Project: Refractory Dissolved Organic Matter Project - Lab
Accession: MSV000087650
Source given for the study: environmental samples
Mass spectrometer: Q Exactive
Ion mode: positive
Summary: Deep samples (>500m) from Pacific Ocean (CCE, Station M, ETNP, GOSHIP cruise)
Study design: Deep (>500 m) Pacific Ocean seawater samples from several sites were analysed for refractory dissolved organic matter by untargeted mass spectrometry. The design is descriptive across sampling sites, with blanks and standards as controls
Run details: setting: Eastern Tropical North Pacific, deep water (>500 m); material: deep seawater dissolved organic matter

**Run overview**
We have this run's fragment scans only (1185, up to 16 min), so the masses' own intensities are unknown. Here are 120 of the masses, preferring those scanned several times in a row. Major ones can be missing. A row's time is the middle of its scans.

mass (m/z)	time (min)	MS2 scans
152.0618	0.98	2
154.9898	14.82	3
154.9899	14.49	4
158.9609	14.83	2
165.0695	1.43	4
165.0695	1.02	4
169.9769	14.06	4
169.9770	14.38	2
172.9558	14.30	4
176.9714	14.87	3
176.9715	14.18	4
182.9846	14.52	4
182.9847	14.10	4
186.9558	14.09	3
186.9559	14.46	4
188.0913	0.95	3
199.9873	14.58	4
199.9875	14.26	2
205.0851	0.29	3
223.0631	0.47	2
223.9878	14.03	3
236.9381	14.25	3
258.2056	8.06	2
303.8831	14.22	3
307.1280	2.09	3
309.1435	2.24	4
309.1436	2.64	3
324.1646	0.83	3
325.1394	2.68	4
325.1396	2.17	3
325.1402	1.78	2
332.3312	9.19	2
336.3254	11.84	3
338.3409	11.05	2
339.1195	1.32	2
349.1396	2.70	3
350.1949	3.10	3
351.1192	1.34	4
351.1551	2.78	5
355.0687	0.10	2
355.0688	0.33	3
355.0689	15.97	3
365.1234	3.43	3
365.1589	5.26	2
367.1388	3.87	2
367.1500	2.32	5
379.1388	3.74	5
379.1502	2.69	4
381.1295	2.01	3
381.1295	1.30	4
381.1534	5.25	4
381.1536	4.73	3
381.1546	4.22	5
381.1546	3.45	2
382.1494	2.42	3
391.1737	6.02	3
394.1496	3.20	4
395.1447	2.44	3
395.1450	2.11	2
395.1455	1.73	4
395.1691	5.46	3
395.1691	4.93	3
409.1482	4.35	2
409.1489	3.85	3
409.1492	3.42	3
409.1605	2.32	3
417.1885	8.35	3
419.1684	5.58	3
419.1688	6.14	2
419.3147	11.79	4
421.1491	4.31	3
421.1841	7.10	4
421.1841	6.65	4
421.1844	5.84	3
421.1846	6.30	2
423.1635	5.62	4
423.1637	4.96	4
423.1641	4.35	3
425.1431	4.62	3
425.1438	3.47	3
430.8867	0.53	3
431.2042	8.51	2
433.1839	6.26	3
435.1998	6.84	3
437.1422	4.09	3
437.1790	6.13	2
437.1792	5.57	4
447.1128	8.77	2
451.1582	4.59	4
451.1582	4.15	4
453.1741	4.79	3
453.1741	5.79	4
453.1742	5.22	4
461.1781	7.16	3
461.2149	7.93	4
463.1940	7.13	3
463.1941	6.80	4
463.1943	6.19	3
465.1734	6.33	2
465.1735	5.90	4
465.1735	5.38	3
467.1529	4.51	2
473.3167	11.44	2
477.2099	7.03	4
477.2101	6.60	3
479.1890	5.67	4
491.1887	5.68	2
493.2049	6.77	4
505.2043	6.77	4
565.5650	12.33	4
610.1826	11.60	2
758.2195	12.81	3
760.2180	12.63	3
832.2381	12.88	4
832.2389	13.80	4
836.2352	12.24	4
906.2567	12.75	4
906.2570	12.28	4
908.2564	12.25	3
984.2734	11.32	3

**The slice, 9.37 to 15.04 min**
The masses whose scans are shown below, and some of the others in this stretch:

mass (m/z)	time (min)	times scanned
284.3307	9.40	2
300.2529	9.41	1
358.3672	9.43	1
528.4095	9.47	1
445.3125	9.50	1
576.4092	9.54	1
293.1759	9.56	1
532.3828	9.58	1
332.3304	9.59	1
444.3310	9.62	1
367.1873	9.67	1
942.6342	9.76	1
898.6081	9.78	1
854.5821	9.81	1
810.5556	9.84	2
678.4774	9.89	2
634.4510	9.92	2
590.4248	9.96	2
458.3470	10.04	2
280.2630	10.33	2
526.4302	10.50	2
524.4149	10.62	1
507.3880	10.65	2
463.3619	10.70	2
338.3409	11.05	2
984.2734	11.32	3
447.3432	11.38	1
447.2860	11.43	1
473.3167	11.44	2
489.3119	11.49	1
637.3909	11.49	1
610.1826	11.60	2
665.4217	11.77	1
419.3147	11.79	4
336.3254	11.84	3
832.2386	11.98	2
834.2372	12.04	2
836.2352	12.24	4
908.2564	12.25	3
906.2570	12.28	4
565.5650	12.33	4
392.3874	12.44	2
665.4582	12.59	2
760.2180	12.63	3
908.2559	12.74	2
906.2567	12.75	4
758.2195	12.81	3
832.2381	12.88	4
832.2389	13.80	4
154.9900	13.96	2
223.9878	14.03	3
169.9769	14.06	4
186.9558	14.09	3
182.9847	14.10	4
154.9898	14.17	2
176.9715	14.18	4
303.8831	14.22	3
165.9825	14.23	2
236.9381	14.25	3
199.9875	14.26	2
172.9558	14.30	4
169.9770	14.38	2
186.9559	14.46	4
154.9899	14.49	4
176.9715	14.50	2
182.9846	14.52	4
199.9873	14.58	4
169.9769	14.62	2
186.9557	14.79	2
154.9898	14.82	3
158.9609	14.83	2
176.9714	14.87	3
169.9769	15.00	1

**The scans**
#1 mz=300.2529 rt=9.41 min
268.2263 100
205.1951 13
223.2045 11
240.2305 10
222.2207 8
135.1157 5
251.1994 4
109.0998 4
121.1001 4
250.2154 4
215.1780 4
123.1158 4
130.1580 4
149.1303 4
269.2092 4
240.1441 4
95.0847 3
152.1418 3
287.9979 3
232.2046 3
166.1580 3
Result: The ion is C17H34NO3+. Confidence 0.99.
Peak assignments: 109.0998: C8H13+ | 121.1001: C9H13+ | 135.1157: C10H15+ | 205.1951: C15H25+ | 222.2207: C15H28N+ (C2H6O3 lost) | 223.2045: C15H27O+ (C2H7NO2 lost) | 240.2305: C15H30NO+ (C2H4O2 lost) | 250.2154: C16H28NO+ | 251.1994: C16H27O2+ | 268.2263: C16H30NO2+ (CH4O lost)
Chance of each structure for C17H33NO3 [M+H]+: 9-(octylamino)-9-oxononanoic acid, CCCCCCCCNC(=O)CCCCCCCC(=O)O 11% | something else 89%

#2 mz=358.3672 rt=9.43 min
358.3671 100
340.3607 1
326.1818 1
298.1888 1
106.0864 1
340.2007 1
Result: The ion is C22H48NO2+.

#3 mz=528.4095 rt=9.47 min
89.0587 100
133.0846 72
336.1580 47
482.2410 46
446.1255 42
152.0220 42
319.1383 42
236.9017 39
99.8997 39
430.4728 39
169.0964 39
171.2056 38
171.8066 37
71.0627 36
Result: Tentative composition C26H58NO9+.

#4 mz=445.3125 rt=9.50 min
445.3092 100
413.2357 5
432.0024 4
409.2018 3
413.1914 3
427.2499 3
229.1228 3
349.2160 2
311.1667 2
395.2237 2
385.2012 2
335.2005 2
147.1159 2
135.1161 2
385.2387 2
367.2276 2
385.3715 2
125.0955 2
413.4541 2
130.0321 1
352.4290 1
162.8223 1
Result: Tentative composition C22H46NaO7+. Another ion of the same compound would help confirm this.

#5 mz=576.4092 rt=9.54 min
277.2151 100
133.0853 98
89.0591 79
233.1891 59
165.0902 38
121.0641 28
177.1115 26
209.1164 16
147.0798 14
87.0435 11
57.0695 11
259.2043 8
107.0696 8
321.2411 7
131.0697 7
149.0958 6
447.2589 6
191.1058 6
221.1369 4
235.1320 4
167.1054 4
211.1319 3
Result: [M+NH4]+ of C30H54O9; best candidate, uncertain: Anapoe-X-114, CC(C)(C)CC(C)(C)c1ccc(OCCOCCOCCOCCOCCOCCOCCOCCO)cc1. Confidence 0.53.
Peak assignments: 57.0695: C4H9+ | 87.0435: C4H7O2+ | 89.0591: C4H9O2+ | 107.0696: C4H11O3+ | 121.0641: C8H9O+ | 131.0697: C6H11O3+ | 133.0853: C6H13O3+ | 147.0798: C10H11O+ | 149.0958: C10H13O+ | 165.0902: C10H13O2+ | 177.1115: C8H17O4+ | 191.1058: C12H15O2+ | 209.1164: C12H17O3+ | 233.1891: C16H25O+ | 259.2043: C18H27O+ | 277.2151: C18H29O2+
Chance of each structure for C30H54O9 [M+NH4]+: Anapoe-X-114, CC(C)(C)CC(C)(C)c1ccc(OCCOCCOCCOCCOCCOCCOCCOCCO)cc1 53% | CCCCCCCCc1ccc(OCCOCCOCCOCCOCCOCCOCCOCCO)cc1 11% | something else 36%

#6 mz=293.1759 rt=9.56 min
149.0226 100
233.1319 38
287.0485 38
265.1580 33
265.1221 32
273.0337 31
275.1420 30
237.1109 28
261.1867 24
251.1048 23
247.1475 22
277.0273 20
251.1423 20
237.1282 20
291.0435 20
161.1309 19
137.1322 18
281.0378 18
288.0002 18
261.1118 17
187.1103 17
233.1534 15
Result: Losses from the precursor: C2H4O2 to 233.1534. Low-mass fragments fit 137.1322 C10H17+.

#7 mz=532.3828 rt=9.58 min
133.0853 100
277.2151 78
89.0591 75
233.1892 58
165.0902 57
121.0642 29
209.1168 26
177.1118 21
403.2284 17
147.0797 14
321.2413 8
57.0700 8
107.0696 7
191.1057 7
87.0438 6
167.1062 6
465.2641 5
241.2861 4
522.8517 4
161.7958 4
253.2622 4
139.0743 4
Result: [M+NH4]+ of C28H50O8, probably CC(C)(C)CC(C)(C)c1ccc(OCCOCCOCCOCCOCCOCCOCCO)cc1. Confidence 0.76.
Peak assignments: 57.0700: C4H9+ from *C(C)(C)C | 87.0438: C4H7O2+ | 107.0696: C4H11O3+ from *OCCOCCO | 121.0642: C8H9O+ | 147.0797: C10H11O+ | 165.0902: C10H13O2+ | 167.1062: C10H15O2+ | 191.1057: C12H15O2+ | 209.1168: C12H17O3+ | 233.1892: C16H25O+ from *CCOc1ccc(C(C)(C)CC(C)(C)C)cc1 | 277.2151: C18H29O2+ from *CCOCCOc1ccc(C(C)(C)CC(C)(C)C)cc1
Chance of each structure for C28H50O8 [M+NH4]+: CC(C)(C)CC(C)(C)c1ccc(OCCOCCOCCOCCOCCOCCOCCO)cc1 76% | something else 24%

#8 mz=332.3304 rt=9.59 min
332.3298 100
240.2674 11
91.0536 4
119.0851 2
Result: [M]+ of C23H42N; a weak lead is Benzyl-dimethyl-tetradecylammonium, CCCCCCCCCCCCCC[N+](C)(C)Cc1ccccc1 or something close to it. Confidence 0.51.
Peak assignments: 91.0536: C7H7+ | 119.0851: C9H11+ | 240.2674: C16H34N+ (C7H8 lost) | 332.3298: C23H42N+ (precursor)

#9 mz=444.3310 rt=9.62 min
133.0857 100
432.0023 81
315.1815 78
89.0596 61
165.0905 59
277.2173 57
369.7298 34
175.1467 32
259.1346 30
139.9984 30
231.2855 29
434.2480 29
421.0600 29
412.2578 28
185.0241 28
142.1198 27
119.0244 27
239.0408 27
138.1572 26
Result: Tentative composition C24H46NO6+.

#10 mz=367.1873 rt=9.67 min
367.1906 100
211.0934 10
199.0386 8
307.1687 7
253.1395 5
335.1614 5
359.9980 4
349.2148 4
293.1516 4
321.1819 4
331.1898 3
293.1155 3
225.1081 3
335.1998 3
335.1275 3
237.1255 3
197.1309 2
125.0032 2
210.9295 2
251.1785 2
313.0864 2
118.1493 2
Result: Tentative formulas, best first: C21H28NaO4+, score 0.09. Losses from the precursor: CH4O to 335.1614, CH2O2 to 321.1819.

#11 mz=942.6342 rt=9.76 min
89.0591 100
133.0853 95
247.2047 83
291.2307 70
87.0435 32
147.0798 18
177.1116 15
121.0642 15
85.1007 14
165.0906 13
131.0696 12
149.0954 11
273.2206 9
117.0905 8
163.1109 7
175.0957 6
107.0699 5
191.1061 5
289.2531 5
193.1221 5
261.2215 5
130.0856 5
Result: [M+NH4]+ of C47H88O17; a weak lead is CCCCCCCCCc1ccc(OCCOCCOCCOCCOCCOCCOCCOCCOCCOCCOCCOCCOCCOCCOCCOCCO)cc1 or something close to it. Confidence 0.50.
Peak assignments: 85.1007: C6H13+ | 87.0435: C4H7O2+ | 89.0591: C4H9O2+ | 107.0699: C4H11O3+ | 117.0905: C6H13O2+ | 121.0642: C8H9O+ | 131.0696: C6H11O3+ | 133.0853: C6H13O3+ | 147.0798: C10H11O+ | 149.0954: C10H13O+ | 163.1109: C11H15O+ | 165.0906: C10H13O2+ | 175.0957: C8H15O4+ | 177.1116: C8H17O4+ | 191.1061: C12H15O2+ | 193.1221: C12H17O2+ | 247.2047: C17H27O+ | 273.2206: C19H29O+ | 291.2307: C19H31O2+
Chance of each structure for C47H88O17 [M+NH4]+: CCCCCCCCCc1ccc(OCCOCCOCCOCCOCCOCCOCCOCCOCCOCCOCCOCCOCCOCCOCCOCCO)cc1 19% | CCCCCC(C)(CC)c1ccc(OCCOCCOCCOCCOCCOCCOCCOCCOCCOCCOCCOCCOCCOCCOCCOCCO)cc1 5% | CCCCCCC(C)(C)c1ccc(OCCOCCOCCOCCOCCOCCOCCOCCOCCOCCOCCOCCOCCOCCOCCOCCO)cc1 4% | CCCC(C)(CC(C)C)c1ccc(OCCOCCOCCOCCOCCOCCOCCOCCOCCOCCOCCOCCOCCOCCOCCOCCO)cc1 3% | something else 69%

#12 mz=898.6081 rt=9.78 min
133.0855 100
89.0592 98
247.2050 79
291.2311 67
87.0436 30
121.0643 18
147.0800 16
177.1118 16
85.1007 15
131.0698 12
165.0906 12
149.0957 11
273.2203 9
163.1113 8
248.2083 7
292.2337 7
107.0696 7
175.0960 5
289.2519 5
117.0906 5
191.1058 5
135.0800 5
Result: [M+NH4]+ of C45H84O16; a weak lead is CCCCCCCCCc1ccc(OCCOCCOCCOCCOCCOCCOCCOCCOCCOCCOCCOCCOCCOCCOCCO)cc1 or something close to it. Confidence 0.52.
Peak assignments: 85.1007: C6H13+ | 87.0436: C4H7O2+ | 89.0592: C4H9O2+ | 107.0696: C4H11O3+ | 117.0906: C6H13O2+ | 121.0643: C8H9O+ | 131.0698: C6H11O3+ | 133.0855: C6H13O3+ | 135.0800: C9H11O+ | 147.0800: C10H11O+ | 149.0957: C10H13O+ | 163.1113: C11H15O+ | 165.0906: C10H13O2+ | 175.0960: C8H15O4+ | 177.1118: C8H17O4+ | 191.1058: C12H15O2+ | 247.2050: C17H27O+ | 273.2203: C19H29O+ | 289.2519: C20H33O+ | 291.2311: C19H31O2+
Chance of each structure for C45H84O16 [M+NH4]+: CCCCCCCCCc1ccc(OCCOCCOCCOCCOCCOCCOCCOCCOCCOCCOCCOCCOCCOCCOCCO)cc1 39% | CCC(C)CCC(CC)c1ccc(OCCOCCOCCOCCOCCOCCOCCOCCOCCOCCOCCOCCOCCOCCOCCO)cc1 4% | something else 57%

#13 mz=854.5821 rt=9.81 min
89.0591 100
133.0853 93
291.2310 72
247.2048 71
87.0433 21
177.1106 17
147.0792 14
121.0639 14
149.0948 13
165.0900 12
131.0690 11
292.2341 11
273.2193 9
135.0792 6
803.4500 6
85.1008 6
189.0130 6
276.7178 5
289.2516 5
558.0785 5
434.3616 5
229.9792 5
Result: [M+NH4]+ of C43H80O15; a weak lead is CCCCCCCCCc1ccc(OCCOCCOCCOCCOCCOCCOCCOCCOCCOCCOCCOCCOCCOCCO)cc1 or something close to it. Confidence 0.50.
Peak assignments: 85.1008: C6H13+ | 87.0433: C4H7O2+ | 89.0591: C4H9O2+ | 121.0639: C8H9O+ | 131.0690: C6H11O3+ | 133.0853: C6H13O3+ | 135.0792: C9H11O+ | 147.0792: C10H11O+ | 149.0948: C10H13O+ | 165.0900: C10H13O2+ | 177.1106: C8H17O4+ | 247.2048: C17H27O+ | 273.2193: C19H29O+ | 289.2516: C20H33O+ | 291.2310: C19H31O2+ | 434.3616: C27H48NO3+
Chance of each structure for C43H80O15 [M+NH4]+: CCCCCCCCCc1ccc(OCCOCCOCCOCCOCCOCCOCCOCCOCCOCCOCCOCCOCCOCCO)cc1 41% | CCCCCCC(C)(C)c1ccc(OCCOCCOCCOCCOCCOCCOCCOCCOCCOCCOCCOCCOCCOCCO)cc1 19% | something else 40%

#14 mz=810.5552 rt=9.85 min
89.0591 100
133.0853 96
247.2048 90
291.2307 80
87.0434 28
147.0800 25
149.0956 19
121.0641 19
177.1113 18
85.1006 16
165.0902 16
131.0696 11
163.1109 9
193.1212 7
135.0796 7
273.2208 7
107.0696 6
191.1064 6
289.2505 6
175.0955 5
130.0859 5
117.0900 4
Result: [M+NH4]+ of C41H76O14; a weak lead is CCCCCCCCCc1ccc(OCCOCCOCCOCCOCCOCCOCCOCCOCCOCCOCCOCCOCCO)cc1 or something close to it. Confidence 0.52. Likely class: Phenol ethers.
Peak assignments: 85.1006: C6H13+ | 87.0434: C4H7O2+ | 89.0591: C4H9O2+ | 107.0696: C4H11O3+ | 117.0900: C6H13O2+ | 121.0641: C8H9O+ | 131.0696: C6H11O3+ | 133.0853: C6H13O3+ | 135.0796: C9H11O+ | 147.0800: C10H11O+ | 149.0956: C10H13O+ | 163.1109: C11H15O+ | 165.0902: C10H13O2+ | 175.0955: C8H15O4+ | 177.1113: C8H17O4+ | 191.1064: C12H15O2+ | 193.1212: C12H17O2+ | 247.2048: C17H27O+ | 273.2208: C19H29O+ | 289.2505: C20H33O+ | 291.2307: C19H31O2+
Chance of each structure for C41H76O14 [M+NH4]+: CCCCCCCCCc1ccc(OCCOCCOCCOCCOCCOCCOCCOCCOCCOCCOCCOCCOCCO)cc1 38% | CCC(C)CCC(CC)c1ccc(OCCOCCOCCOCCOCCOCCOCCOCCOCCOCCOCCOCCOCCO)cc1 6% | CCCCCCC(C)(C)c1ccc(OCCOCCOCCOCCOCCOCCOCCOCCOCCOCCOCCOCCOCCO)cc1 5% | CCCCCC(C)(CC)c1ccc(OCCOCCOCCOCCOCCOCCOCCOCCOCCOCCOCCOCCOCCO)cc1 4% | something else 47%

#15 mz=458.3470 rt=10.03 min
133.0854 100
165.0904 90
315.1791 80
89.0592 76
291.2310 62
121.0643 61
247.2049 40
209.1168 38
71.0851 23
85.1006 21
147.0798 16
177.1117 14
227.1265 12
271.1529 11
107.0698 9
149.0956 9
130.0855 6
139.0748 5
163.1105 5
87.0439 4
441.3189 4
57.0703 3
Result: The ion is C25H48NO6+. Confidence 1.00.
Peak assignments: 71.0851: C5H11+ | 85.1006: C6H13+ | 87.0439: C4H7O2+ | 107.0698: C4H11O3+ | 121.0643: C8H9O+ | 139.0748: C8H11O2+ | 147.0798: C10H11O+ | 149.0956: C10H13O+ | 163.1105: C11H15O+ | 165.0904: C10H13O2+ | 209.1168: C12H17O3+ | 227.1265: C12H19O4+ | 247.2049: C17H27O+ | 271.1529: C14H23O5+ | 315.1791: C16H27O6+

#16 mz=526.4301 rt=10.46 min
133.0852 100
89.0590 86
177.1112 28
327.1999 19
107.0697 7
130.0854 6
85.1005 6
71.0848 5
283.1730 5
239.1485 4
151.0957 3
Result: C27H60NO8+; most likely C27H56O8 as [M+NH4]+. No structure assigned. Confidence 0.98. Likely class: Organooxygen compounds.
Peak assignments: 71.0848: C5H11+ | 85.1005: C6H13+ | 107.0697: C4H11O3+ | 239.1485: C10H23O6+ | 283.1730: C12H27O7+ | 327.1999: C14H31O8+
Chance of each structure for C27H56O8 [M+NH4]+: CCCCCCCCCCCCCOCCOCCOCCOCCOCCOCCOCCO 19% | CCCCCCCCCCCC(C)OCCOCCOCCOCCOCCOCCOCCO (in silico) 10% | something else 71%

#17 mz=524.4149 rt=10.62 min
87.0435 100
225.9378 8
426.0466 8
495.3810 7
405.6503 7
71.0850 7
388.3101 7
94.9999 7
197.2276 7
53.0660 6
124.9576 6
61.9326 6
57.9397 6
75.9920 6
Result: The ion is C27H58NO8+. Another ion of the same compound would help confirm this. Confidence 0.92.
Peak assignments: 71.0850: C5H11+ | 87.0435: C4H7O2+

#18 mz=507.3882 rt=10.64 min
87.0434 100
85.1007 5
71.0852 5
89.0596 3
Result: [M+H]+ of C27H54O8; a weak lead is CCCCCCCCCCCCCOCCOCCOCCOCCOCCOCCOC(C)=O or something close to it. Confidence 0.61. Likely class: Carboxylic acids and derivatives.
Peak assignments: 71.0852: C5H11+ | 85.1007: C6H13+ | 87.0434: C4H7O2+

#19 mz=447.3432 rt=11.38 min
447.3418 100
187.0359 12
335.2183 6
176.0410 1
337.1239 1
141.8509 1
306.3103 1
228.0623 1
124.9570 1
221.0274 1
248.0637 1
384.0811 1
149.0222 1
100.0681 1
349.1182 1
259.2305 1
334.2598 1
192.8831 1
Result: C26H48NaO4+; most likely C26H48O4 as [M+Na]+. No structure assigned.

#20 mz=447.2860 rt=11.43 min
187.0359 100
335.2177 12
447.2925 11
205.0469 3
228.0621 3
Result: Tentative composition C28H40NaO3+. Confidence 0.52.
Peak assignments: 187.0359: C9H8NaO3+
Chance of each structure for C28H40O3 [M+Na]+: CC(C)=CCCC(C)=CCCC(C)=CCCC1(C)CC(=O)c2cc(O)c(C)c(C)c2O1 15% | something else 85%

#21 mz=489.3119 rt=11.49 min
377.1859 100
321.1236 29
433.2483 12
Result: C29H46O4P+; most likely C29H45O4P as [M+H]+. No structure assigned. Confidence 0.92.
Peak assignments: 321.1236: C17H22O4P+ | 377.1859: C21H30O4P+ | 433.2483: C25H38O4P+ (C4H8 lost)
Chance of each structure for C29H45O4P [M+H]+: bis(2,4-ditert-butylphenyl) methyl phosphate, COP(=O)(Oc1ccc(C(C)(C)C)cc1C(C)(C)C)Oc1ccc(C(C)(C)C)cc1C(C)(C)C 37% | something else 63%

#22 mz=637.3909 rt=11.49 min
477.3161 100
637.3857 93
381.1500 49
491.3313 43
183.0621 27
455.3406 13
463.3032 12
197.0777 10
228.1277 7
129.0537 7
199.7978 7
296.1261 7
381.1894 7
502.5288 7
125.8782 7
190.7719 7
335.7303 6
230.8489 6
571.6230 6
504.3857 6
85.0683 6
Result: C33H58NaO10+; most likely C33H58O10 as [M+Na]+. No structure assigned. Confidence 0.94.
Peak assignments: 129.0537: C6H9O3+ | 183.0621: C7H12NaO4+ | 197.0777: C8H14NaO4+ | 381.1500: C17H26NaO8+ | 381.1894: C20H29O7+ | 463.3032: C27H43O6+ | 477.3161: C26H46NaO6+ | 491.3313: C27H48NaO6+ | 637.3857: C33H58NaO10+ (precursor)
Chance of each structure for C33H58O10 [M+Na]+: CCCCCCCCCCCCCCCC(=O)OCC(COC(=O)CCCCC(=O)OC)OC(=O)CCCCC(=O)OC 18% | something else 82%

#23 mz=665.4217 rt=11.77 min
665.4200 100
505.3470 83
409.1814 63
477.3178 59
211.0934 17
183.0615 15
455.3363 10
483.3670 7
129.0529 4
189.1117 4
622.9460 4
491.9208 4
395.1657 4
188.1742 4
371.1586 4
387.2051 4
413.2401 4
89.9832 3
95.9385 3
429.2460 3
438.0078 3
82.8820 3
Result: C35H62NaO10+; most likely C35H62O10 as [M+Na]+. No structure assigned. Confidence 0.97.
Peak assignments: 183.0615: C7H12NaO4+ | 189.1117: C9H17O4+ | 211.0934: C9H16NaO4+ | 395.1657: C18H28NaO8+ | 409.1814: C19H30NaO8+ | 429.2460: C22H37O8+ | 455.3363: C26H47O6+ | 483.3670: C28H51O6+ | 505.3470: C28H50NaO6+ | 665.4200: C35H62NaO10+ (precursor)

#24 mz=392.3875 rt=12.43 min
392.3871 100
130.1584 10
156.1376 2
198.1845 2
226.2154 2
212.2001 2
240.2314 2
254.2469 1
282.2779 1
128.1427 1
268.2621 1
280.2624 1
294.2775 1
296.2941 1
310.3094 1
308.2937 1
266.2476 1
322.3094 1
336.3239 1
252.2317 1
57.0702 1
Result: [M+H]+ of C26H49NO; a weak lead is N-octyloctadeca-9,12-dienamide, CCCCCC=CCC=CCCCCCCCC(=O)NCCCCCCCC or something close to it. Confidence 0.51.
Peak assignments: 57.0702: C4H9+ | 128.1427: C8H18N+ | 130.1584: C8H20N+ | 156.1376: C9H18NO+ | 198.1845: C12H24NO+ | 212.2001: C13H26NO+ | 226.2154: C14H28NO+ | 240.2314: C15H30NO+ | 252.2317: C16H30NO+ | 254.2469: C16H32NO+ | 266.2476: C17H32NO+ | 268.2621: C17H34NO+ | 280.2624: C18H34NO+ | 282.2779: C18H36NO+ | 294.2775: C19H36NO+ (C7H14 lost) | 296.2941: C19H38NO+ (C7H12 lost) | 308.2937: C20H38NO+ (C6H12 lost) | 310.3094: C20H40NO+ (C6H10 lost) | 322.3094: C21H40NO+ (C5H10 lost) | 336.3239: C22H42NO+ (C4H8 lost) | 392.3871: C26H50NO+ (precursor)
Chance of each structure: N-octyloctadeca-9,12-dienamide, CCCCCC=CCC=CCCCCCCCC(=O)NCCCCCCCC as [M+H]+ 32% | N,N-dibutyloctadeca-9,12-dienamide, CCCCCC=CCC=CCCCCCCCC(=O)N(CCCC)CCCC as [M+H]+ 20% | N,N-dibutyl-12-hydroxyoctadec-9-enamide, CCCCCCC(O)CC=CCCCCCCCC(=O)N(CCCC)CCCC as [M+H-H2O]+ 7% | something else 41%

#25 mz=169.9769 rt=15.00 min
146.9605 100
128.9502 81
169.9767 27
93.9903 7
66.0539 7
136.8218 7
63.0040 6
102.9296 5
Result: Likely inorganic or metal-containing ion. Confidence 0.65.

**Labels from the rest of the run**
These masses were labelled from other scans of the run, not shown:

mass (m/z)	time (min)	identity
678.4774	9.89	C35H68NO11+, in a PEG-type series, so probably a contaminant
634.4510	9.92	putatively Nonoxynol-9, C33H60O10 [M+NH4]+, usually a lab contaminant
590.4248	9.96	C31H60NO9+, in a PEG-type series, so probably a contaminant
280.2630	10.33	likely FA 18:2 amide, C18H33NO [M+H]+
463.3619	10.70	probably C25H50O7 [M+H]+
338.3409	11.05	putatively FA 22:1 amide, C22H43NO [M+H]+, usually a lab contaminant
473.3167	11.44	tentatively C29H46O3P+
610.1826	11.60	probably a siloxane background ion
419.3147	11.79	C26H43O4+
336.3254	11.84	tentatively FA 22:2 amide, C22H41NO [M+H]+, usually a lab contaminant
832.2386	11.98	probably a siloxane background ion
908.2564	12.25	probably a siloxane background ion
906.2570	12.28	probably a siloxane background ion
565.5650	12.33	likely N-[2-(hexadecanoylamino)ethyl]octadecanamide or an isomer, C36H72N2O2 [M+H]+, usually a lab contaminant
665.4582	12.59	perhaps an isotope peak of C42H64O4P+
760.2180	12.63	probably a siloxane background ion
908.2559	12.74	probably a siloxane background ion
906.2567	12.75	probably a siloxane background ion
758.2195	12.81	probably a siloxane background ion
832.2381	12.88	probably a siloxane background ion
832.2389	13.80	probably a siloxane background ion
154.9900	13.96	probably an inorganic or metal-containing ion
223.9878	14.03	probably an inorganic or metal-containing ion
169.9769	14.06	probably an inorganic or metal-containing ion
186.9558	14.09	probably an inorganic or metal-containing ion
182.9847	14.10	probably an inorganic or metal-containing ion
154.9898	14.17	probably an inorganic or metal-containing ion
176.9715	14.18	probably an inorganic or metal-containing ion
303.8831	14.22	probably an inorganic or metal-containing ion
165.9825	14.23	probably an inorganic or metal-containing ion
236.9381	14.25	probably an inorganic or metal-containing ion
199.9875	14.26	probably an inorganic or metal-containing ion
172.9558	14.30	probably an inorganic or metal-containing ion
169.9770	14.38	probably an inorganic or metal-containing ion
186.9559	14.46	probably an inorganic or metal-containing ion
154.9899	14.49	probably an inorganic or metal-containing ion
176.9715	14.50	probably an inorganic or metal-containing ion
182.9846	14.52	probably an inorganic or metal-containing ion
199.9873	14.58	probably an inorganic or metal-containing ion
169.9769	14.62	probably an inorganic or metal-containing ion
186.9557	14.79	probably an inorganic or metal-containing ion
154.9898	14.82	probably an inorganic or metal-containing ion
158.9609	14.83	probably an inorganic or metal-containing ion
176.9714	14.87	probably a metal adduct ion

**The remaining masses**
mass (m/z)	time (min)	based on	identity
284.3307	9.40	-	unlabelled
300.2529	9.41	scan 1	C17H34NO3+
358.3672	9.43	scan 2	probably C22H48NO2+
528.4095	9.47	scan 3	tentatively C26H58NO9+
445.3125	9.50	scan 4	tentatively C22H46NaO7+
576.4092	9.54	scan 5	tentatively Anapoe-X-114, C30H54O9 [M+NH4]+, usually a lab contaminant
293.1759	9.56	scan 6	unlabelled
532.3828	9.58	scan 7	likely CC(C)(C)CC(C)(C)c1ccc(OCCOCCOCCOCCOCCOCCOCCO)cc1, C28H50O8 [M+NH4]+, usually a lab contaminant
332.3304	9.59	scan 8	tentatively Benzyl-dimethyl-tetradecylammonium or an isomer, C23H42N [M]+, usually a lab contaminant
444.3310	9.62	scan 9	tentatively C24H46NO6+
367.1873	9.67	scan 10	unlabelled
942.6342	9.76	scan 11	tentatively CCCCCCCCCc1ccc(OCCOCCOCCOCCOCCOCCOCCOCCOCCOCCOCCOCCOCCOCCOCCOCCO)cc1 or an isomer, C47H88O17 [M+NH4]+, usually a lab contaminant
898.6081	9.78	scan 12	tentatively CCCCCCCCCc1ccc(OCCOCCOCCOCCOCCOCCOCCOCCOCCOCCOCCOCCOCCOCCOCCO)cc1 or an isomer, C45H84O16 [M+NH4]+, usually a lab contaminant
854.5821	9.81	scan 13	tentatively CCCCCCCCCc1ccc(OCCOCCOCCOCCOCCOCCOCCOCCOCCOCCOCCOCCOCCOCCO)cc1 or an isomer, C43H80O15 [M+NH4]+, usually a lab contaminant
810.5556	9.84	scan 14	tentatively CCCCCCCCCc1ccc(OCCOCCOCCOCCOCCOCCOCCOCCOCCOCCOCCOCCOCCO)cc1 or an isomer, C41H76O14 [M+NH4]+, usually a lab contaminant
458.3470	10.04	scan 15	C25H48NO6+
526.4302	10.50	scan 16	probably C27H56O8 [M+NH4]+
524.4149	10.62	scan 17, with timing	probably [M+NH4]+ of the molecule that gives 507.3880 (tentatively CCCCCCCCCCCCCOCCOCCOCCOCCOCCOCCOC(C)=O or an isomer), usually a lab contaminant
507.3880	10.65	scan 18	tentatively CCCCCCCCCCCCCOCCOCCOCCOCCOCCOCCOC(C)=O or an isomer, C27H54O8 [M+H]+, usually a lab contaminant
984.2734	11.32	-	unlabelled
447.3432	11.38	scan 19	probably C26H48O4 [M+Na]+
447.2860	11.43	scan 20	tentatively C28H40NaO3+
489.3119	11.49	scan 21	probably C29H45O4P [M+H]+
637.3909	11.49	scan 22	probably C33H58O10 [M+Na]+
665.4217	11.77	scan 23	probably C35H62O10 [M+Na]+
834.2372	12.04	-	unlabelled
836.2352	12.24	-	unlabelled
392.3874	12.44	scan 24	tentatively N-octyloctadeca-9,12-dienamide or an isomer, C26H49NO [M+H]+
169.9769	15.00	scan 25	probably an inorganic or metal-containing ion

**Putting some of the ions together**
- At 10.65 min, 2 masses probably come from one molecule, tentatively CCCCCCCCCCCCCOCCOCCOCCOCCOCCOCCOC(C)=O or an isomer (C27H54O8), usually a lab contaminant: 507.3880 [M+H]+ and 524.4149 [M+NH4]+.